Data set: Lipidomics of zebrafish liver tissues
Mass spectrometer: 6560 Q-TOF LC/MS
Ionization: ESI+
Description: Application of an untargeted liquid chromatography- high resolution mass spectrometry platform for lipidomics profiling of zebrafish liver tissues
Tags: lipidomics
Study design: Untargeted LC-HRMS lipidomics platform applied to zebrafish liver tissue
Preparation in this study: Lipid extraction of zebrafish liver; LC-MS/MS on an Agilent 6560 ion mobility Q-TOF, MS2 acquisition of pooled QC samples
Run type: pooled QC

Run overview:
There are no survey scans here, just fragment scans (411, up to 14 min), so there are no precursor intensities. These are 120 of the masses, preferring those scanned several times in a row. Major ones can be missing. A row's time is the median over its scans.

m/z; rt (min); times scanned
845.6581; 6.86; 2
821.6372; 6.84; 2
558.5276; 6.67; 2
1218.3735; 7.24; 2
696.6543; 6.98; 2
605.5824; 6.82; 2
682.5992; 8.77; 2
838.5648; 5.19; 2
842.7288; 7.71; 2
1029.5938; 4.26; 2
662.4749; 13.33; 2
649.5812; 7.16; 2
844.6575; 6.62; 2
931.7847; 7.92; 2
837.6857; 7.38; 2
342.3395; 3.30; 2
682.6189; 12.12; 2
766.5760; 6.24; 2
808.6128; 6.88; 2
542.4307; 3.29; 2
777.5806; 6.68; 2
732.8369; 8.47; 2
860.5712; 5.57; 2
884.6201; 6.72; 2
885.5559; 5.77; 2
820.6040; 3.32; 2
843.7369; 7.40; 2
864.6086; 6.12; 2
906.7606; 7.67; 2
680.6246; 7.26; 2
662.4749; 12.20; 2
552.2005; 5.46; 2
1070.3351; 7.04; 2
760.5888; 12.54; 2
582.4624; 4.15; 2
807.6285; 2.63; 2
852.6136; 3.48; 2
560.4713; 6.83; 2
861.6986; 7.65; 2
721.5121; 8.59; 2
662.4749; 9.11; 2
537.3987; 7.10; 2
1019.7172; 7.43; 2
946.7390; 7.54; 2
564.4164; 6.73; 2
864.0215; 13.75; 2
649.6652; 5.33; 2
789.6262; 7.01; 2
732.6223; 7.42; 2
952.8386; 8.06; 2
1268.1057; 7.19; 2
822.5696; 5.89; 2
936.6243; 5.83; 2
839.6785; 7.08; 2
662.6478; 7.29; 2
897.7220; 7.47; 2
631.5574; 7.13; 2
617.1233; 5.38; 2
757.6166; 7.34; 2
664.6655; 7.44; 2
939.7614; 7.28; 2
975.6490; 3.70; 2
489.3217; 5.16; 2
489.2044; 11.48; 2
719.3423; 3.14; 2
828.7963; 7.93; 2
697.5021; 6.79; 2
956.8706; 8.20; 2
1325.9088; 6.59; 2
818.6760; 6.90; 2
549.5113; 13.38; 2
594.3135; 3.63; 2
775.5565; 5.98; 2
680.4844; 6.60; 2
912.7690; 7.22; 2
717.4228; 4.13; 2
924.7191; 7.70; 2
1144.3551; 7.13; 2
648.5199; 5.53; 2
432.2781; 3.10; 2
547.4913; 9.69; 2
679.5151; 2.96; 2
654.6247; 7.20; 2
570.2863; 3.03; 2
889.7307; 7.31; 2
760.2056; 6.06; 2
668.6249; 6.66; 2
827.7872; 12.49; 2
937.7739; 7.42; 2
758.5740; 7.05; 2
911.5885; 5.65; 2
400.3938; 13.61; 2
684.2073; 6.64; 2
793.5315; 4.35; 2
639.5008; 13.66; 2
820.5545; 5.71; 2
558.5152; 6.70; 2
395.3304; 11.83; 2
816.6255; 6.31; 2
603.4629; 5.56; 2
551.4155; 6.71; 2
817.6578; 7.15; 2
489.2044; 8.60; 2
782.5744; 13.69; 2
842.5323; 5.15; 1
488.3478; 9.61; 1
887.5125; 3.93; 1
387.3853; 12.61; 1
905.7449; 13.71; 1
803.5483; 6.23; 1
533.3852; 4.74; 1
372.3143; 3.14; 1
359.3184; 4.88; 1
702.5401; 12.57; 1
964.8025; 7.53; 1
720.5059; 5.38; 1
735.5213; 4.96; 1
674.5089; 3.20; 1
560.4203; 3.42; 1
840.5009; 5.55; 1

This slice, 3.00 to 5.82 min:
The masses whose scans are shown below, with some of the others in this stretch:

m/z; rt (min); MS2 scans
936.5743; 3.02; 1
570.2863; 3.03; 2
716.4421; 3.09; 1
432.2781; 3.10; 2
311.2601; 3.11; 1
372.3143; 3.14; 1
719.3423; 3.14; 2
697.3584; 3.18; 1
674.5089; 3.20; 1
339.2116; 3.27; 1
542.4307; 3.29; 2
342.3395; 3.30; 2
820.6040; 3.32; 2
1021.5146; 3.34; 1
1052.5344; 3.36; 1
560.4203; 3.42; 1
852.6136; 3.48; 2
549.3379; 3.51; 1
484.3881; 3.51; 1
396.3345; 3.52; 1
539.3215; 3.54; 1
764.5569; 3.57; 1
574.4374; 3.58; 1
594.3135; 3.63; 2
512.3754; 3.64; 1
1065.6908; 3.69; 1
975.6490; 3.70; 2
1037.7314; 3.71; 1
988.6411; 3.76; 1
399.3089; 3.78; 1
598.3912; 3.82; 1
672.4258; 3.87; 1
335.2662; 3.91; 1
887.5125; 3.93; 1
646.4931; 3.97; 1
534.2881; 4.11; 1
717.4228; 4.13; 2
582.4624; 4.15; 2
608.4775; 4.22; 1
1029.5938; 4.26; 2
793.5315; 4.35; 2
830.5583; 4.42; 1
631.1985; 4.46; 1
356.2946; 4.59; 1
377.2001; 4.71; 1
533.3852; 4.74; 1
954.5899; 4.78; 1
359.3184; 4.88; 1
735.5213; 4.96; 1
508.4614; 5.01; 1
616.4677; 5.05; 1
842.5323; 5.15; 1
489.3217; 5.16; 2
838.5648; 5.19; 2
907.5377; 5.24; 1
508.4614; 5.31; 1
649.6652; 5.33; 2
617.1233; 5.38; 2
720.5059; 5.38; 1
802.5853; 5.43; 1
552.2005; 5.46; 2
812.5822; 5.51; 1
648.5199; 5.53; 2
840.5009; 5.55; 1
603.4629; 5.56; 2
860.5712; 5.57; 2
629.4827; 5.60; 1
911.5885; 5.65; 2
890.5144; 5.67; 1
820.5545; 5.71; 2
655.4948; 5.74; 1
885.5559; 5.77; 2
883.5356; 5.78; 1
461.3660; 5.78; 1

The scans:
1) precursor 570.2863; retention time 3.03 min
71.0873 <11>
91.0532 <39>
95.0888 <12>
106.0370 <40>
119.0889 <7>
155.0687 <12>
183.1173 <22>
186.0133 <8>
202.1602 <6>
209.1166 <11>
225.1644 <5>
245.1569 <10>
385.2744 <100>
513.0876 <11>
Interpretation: Tentative composition C28H45NO9P+.
Peak assignments: m/z 91.0532 C7H7+ | m/z 183.1173 C14H15+ | m/z 202.1602 C14H20N+ | m/z 209.1166 C12H17O3+ | m/z 225.1644 C17H21+ | m/z 385.2744 C25H37O3+

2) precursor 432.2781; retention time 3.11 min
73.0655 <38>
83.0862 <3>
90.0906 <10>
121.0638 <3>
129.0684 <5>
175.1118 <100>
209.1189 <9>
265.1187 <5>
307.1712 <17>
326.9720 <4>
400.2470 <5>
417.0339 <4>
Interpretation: Tentative composition C25H38NO5+.
Peak assignments: m/z 73.0655 C4H9O+ | m/z 90.0906 C4H12NO+ | m/z 175.1118 C12H15O+ | m/z 400.2470 C24H34NO4+ (loss of CH4O)

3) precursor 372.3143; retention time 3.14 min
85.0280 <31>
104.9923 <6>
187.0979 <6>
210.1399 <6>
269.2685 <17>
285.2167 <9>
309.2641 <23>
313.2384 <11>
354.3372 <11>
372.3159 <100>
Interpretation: Precursor loses C3H9N to 313.2384. Low-mass fragments fit 85.0280 C4H5O2+.

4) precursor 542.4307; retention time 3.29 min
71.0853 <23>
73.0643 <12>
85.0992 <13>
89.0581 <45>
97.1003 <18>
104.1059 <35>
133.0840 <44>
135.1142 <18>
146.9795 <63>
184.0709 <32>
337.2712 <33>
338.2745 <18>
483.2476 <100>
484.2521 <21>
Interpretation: Low-mass fragments fit 104.1059 C5H14NO+, 97.1003 C7H13+, 71.0853 C5H11+.

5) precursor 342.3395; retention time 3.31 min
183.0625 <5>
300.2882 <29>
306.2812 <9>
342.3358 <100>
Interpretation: The ion is C21H44NO2+.
Peak assignments: m/z 300.2882 C18H38NO2+ (loss of C3H6) | m/z 342.3358 C21H44NO2+ (precursor)

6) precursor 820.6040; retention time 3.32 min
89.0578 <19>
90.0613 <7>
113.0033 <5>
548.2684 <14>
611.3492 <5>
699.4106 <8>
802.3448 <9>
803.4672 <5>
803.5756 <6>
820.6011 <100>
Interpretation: Tentative composition C40H86NO15+. A better scan would help confirm this.

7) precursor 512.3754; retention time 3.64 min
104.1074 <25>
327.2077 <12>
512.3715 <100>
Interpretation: Ion C25H55NO7P+, likely [M+H]+ of C25H54NO7P; structure open. A better scan would help confirm this.
Peak assignments: m/z 104.1074 C5H14NO+ | m/z 512.3715 C25H55NO7P+ (precursor)

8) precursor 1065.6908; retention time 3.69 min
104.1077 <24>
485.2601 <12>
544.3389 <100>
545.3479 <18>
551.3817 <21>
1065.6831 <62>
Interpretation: The ion is C52H104N2NaO14P2+. Much of the strong signal is not assigned to this ion.

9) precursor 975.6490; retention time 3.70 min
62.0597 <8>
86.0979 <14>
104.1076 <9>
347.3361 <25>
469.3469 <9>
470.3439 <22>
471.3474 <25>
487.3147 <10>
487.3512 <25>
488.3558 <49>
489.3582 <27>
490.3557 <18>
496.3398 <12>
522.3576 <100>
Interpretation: Low-mass fragments fit 104.1076 C5H14NO+, 62.0597 C2H8NO+.

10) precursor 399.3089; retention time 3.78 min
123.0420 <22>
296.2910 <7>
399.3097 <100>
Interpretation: Tentative composition C21H44NaO5+. This ion alone may not settle the call.

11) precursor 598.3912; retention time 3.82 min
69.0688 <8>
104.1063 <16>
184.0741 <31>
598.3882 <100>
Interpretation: The ion is C32H57NO7P+. Likely class: Glycerophospholipids.
Peak assignments: m/z 69.0688 C5H9+ | m/z 104.1063 C5H14NO+ | m/z 184.0741 C5H15NO4P+ | m/z 598.3882 C32H57NO7P+ (precursor)

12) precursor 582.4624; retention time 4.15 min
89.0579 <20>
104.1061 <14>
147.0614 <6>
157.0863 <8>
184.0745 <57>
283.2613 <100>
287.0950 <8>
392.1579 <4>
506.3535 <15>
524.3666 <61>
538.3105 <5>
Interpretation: Low-mass fragments fit 157.0863 C8H13O3+, 104.1061 C5H14NO+.

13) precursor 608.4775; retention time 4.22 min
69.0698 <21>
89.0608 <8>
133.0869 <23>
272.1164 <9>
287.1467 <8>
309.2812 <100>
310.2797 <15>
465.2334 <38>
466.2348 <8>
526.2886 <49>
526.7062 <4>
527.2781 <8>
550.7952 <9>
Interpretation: The ion is C32H66NO9+. A better scan would help confirm this.

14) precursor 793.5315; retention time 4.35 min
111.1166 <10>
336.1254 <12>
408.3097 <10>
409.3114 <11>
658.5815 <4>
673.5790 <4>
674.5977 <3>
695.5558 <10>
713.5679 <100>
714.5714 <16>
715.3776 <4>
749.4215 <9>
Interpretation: Precursor loses SO3 to 713.5679. Low-mass fragments fit 111.1166 C8H15+.

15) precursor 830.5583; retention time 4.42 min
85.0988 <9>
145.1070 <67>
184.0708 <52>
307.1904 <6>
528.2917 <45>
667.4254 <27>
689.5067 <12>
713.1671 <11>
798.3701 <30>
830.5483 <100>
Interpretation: Tentative composition C44H81NO11P+. A better scan would help confirm this.

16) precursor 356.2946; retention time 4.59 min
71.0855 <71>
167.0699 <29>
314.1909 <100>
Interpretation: The ion is C22H39NNaO+. This ion alone may not settle the call.

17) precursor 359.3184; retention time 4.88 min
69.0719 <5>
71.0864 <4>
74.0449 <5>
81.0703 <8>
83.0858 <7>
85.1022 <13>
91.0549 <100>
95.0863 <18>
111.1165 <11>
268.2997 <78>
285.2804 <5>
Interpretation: A weak lead: MG 18:0, C21H42O4, [M+H]+.
Peak assignments: m/z 81.0703 C6H9+ | m/z 83.0858 C6H11+ | m/z 91.0549 C7H7+ | m/z 95.0863 C7H11+ | m/z 111.1165 C8H15+ | m/z 285.2804 C18H37O2+ (loss of C3H6O2)

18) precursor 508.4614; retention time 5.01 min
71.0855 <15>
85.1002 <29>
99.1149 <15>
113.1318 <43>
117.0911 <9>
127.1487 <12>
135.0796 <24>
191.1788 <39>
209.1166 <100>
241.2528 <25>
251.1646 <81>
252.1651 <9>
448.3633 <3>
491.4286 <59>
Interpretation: Precursor loses NH3 to 491.4286. Low-mass fragments fit 127.1487 C9H19+, 113.1318 C8H17+, 85.1002 C6H13+, 71.0855 C5H11+.

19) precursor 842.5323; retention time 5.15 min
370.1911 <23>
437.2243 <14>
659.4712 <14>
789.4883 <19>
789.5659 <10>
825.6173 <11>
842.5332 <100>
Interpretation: A weak lead: PC 38:7;O, C46H78NO9P, [M+Na]+. A better scan would help confirm this.

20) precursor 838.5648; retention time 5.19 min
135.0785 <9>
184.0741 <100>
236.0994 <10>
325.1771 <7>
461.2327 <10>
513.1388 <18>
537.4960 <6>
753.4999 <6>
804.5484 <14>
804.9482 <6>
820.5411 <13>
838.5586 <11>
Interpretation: Ion C46H81NO10P+, likely [M+H]+ of C46H80NO10P; structure open.
Peak assignments: m/z 184.0741 C5H15NO4P+ | m/z 325.1771 C14H30O6P+ | m/z 461.2327 C25H36NO5P+• | m/z 838.5586 C46H81NO10P+ (precursor)

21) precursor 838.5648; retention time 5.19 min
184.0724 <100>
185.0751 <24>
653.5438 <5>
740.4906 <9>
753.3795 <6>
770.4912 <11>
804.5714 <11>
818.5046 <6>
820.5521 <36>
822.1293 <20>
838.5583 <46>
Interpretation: Tentative composition C46H81NO10P+.
Peak assignments: m/z 184.0724 C5H15NO4P+ | m/z 770.4912 C41H73NO10P+ (loss of C5H8) | m/z 820.5521 C46H79NO9P+ (loss of H2O) | m/z 838.5583 C46H81NO10P+ (precursor)

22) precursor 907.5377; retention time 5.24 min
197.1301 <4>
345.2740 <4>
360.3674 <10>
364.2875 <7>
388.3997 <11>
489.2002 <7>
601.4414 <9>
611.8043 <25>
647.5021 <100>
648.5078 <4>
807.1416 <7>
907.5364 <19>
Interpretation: Tentative composition C49H80O13P+.
Peak assignments: m/z 197.1301 C8H22O3P+ | m/z 907.5364 C49H80O13P+ (precursor)

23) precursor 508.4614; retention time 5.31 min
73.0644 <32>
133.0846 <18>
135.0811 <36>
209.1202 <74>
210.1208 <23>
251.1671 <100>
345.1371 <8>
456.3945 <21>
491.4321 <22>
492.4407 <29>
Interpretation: Precursor loses NH3 to 491.4321. Low-mass fragments fit 135.0811 C9H11O+.

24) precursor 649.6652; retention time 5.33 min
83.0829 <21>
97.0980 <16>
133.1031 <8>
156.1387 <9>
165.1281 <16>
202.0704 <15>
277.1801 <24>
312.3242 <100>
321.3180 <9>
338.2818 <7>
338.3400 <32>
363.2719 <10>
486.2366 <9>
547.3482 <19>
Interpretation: Tentative composition C42H85N2O2+.
Peak assignments: m/z 156.1387 C9H18NO+ | m/z 165.1281 C11H17O+ | m/z 312.3242 C20H42NO+ | m/z 338.3400 C22H44NO+

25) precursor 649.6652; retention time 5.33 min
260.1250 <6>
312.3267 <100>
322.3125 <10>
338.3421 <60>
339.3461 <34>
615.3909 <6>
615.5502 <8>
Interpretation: Tentative composition C42H85N2O2+. Likely class: Fatty Acyls.
Peak assignments: m/z 312.3267 C20H42NO+ | m/z 338.3421 C22H44NO+

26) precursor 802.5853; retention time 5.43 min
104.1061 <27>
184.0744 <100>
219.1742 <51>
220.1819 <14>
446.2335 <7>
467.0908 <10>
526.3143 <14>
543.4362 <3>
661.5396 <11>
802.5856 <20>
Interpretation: Precursor ion composition C47H81NO7P+; no structure assigned.
Peak assignments: m/z 104.1061 C5H14NO+ | m/z 219.1742 C15H23O+

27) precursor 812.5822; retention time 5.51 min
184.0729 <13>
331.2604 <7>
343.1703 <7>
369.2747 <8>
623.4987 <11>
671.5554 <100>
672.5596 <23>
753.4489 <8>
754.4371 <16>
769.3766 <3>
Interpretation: Tentative composition C45H83NO9P+.
Peak assignments: m/z 184.0729 C5H15NO4P+ | m/z 343.1703 C24H23O2+ | m/z 369.2747 C18H42O5P+ | m/z 623.4987 C34H72O7P+ | m/z 671.5554 C43H76O3P+

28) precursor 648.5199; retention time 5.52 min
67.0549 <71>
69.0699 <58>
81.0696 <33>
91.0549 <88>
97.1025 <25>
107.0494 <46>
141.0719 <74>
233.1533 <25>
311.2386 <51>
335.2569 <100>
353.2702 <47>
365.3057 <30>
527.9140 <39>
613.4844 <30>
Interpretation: Tentative composition C39H70NO6+. A better scan would help confirm this.
Peak assignments: m/z 67.0549 C5H7+ | m/z 69.0699 C5H9+ | m/z 81.0696 C6H9+ | m/z 91.0549 C7H7+ | m/z 107.0494 C7H7O+ | m/z 233.1533 C15H21O2+ | m/z 311.2386 C22H31O+ | m/z 335.2569 C21H35O3+ | m/z 365.3057 C23H41O3+ | m/z 613.4844 C39H65O5+ (loss of H2O + NH3)

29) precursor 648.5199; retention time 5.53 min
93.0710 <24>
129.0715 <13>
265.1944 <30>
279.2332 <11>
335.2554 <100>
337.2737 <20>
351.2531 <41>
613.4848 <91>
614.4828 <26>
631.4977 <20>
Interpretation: Tentative composition C39H70NO6+. A better scan would help confirm this.
Peak assignments: m/z 265.1944 C20H25+ | m/z 279.2332 C18H31O2+ | m/z 337.2737 C21H37O3+ | m/z 351.2531 C21H35O4+ | m/z 613.4848 C39H65O5+ (loss of H2O + NH3)

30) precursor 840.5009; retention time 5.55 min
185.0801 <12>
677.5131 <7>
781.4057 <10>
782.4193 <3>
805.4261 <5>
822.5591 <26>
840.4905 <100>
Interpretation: Tentative composition C46H76KNO8P+. This ion alone may not settle the call.

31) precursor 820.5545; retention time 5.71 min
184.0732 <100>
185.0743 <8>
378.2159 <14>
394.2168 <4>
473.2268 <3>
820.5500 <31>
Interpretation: Ion C46H79NO9P+, likely [M+H]+ of C46H78NO9P; structure open.
Peak assignments: m/z 184.0732 C5H15NO4P+ | m/z 820.5500 C46H79NO9P+ (precursor)

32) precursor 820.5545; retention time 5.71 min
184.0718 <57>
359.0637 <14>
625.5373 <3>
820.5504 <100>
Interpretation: The ion is C46H79NO9P+. Likely class: Glycerophospholipids.
Peak assignments: m/z 820.5504 C46H79NO9P+ (precursor)

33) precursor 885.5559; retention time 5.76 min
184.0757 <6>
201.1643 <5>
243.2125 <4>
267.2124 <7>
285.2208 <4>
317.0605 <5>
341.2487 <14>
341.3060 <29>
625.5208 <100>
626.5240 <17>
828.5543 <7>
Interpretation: Ion C47H82O13P+, likely [M+H]+ of C47H81O13P; structure open.
Peak assignments: m/z 201.1643 C15H21+ | m/z 341.2487 C23H33O2+ | m/z 341.3060 C21H41O3+ | m/z 625.5208 C41H69O4+

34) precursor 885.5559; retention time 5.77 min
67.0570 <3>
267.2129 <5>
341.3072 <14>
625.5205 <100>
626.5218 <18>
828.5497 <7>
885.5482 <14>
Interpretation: Ion C47H82O13P+, likely [M+H]+ of C47H81O13P; structure open. Likely class: Glycerophospholipids.
Peak assignments: m/z 625.5205 C41H69O4+ | m/z 885.5482 C47H82O13P+ (precursor)

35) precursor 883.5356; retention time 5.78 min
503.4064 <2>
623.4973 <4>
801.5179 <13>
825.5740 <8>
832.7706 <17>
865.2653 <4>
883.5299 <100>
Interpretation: Tentative composition C45H81NaO13P+. A better scan would help confirm this.

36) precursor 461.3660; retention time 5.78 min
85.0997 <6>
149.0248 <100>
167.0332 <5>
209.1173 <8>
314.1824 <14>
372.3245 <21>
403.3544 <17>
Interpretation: The ion is C29H49O4+. A better scan would help confirm this.

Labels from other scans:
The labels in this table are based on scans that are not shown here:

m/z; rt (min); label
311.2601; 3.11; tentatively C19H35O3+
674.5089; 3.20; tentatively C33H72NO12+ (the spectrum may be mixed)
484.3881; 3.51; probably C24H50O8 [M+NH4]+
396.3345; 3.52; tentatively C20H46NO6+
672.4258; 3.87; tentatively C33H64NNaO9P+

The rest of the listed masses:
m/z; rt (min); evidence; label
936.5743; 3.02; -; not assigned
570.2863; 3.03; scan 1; tentatively C28H45NO9P+
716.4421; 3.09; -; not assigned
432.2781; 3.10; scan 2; tentatively C25H38NO5+
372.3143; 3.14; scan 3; not assigned
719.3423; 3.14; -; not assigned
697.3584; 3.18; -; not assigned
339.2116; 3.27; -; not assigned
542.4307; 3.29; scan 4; not assigned
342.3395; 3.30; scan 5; C21H44NO2+
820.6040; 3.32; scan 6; tentatively C40H86NO15+
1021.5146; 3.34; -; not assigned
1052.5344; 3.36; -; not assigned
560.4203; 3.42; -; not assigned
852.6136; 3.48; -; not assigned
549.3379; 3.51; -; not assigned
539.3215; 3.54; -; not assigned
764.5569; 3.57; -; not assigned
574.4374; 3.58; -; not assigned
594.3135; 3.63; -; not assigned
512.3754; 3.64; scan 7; probably C25H54NO7P [M+H]+
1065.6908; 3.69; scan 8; probably C52H104N2NaO14P2+ (the spectrum may be mixed)
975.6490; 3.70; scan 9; not assigned
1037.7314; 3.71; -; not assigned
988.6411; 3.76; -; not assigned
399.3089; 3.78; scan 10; tentatively C21H44NaO5+
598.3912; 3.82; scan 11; C32H57NO7P+
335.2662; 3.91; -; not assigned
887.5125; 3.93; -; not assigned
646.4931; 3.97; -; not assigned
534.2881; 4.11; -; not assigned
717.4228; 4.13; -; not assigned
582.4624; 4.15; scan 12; not assigned
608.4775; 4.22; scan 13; probably C32H66NO9+
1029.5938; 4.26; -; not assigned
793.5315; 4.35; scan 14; not assigned
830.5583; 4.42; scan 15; tentatively C44H81NO11P+
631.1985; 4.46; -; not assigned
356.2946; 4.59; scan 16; probably C22H39NNaO+
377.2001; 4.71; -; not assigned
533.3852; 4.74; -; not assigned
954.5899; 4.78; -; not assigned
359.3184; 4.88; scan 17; tentatively MG 18:0, C21H42O4 [M+H]+
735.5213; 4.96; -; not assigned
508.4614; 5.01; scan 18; not assigned
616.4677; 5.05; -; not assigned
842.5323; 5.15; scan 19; tentatively PC 38:7;O, C46H78NO9P [M+Na]+
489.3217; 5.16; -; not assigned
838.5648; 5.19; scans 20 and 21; probably C46H80NO10P [M+H]+
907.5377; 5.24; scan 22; tentatively C49H80O13P+
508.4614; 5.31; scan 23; not assigned
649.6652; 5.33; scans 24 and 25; tentatively C42H85N2O2+
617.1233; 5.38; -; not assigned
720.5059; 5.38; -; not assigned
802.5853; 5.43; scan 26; C47H81NO7P+
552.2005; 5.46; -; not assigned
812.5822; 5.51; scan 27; tentatively C45H83NO9P+
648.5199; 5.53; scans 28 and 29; tentatively C39H70NO6+
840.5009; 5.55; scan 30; tentatively C46H76KNO8P+
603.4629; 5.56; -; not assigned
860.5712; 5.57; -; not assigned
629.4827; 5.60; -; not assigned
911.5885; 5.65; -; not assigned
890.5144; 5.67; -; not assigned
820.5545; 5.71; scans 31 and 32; probably C46H78NO9P [M+H]+
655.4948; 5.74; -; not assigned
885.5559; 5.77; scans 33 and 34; probably C47H81O13P [M+H]+
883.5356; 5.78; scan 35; tentatively C45H81NaO13P+
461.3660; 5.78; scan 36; probably C29H49O4+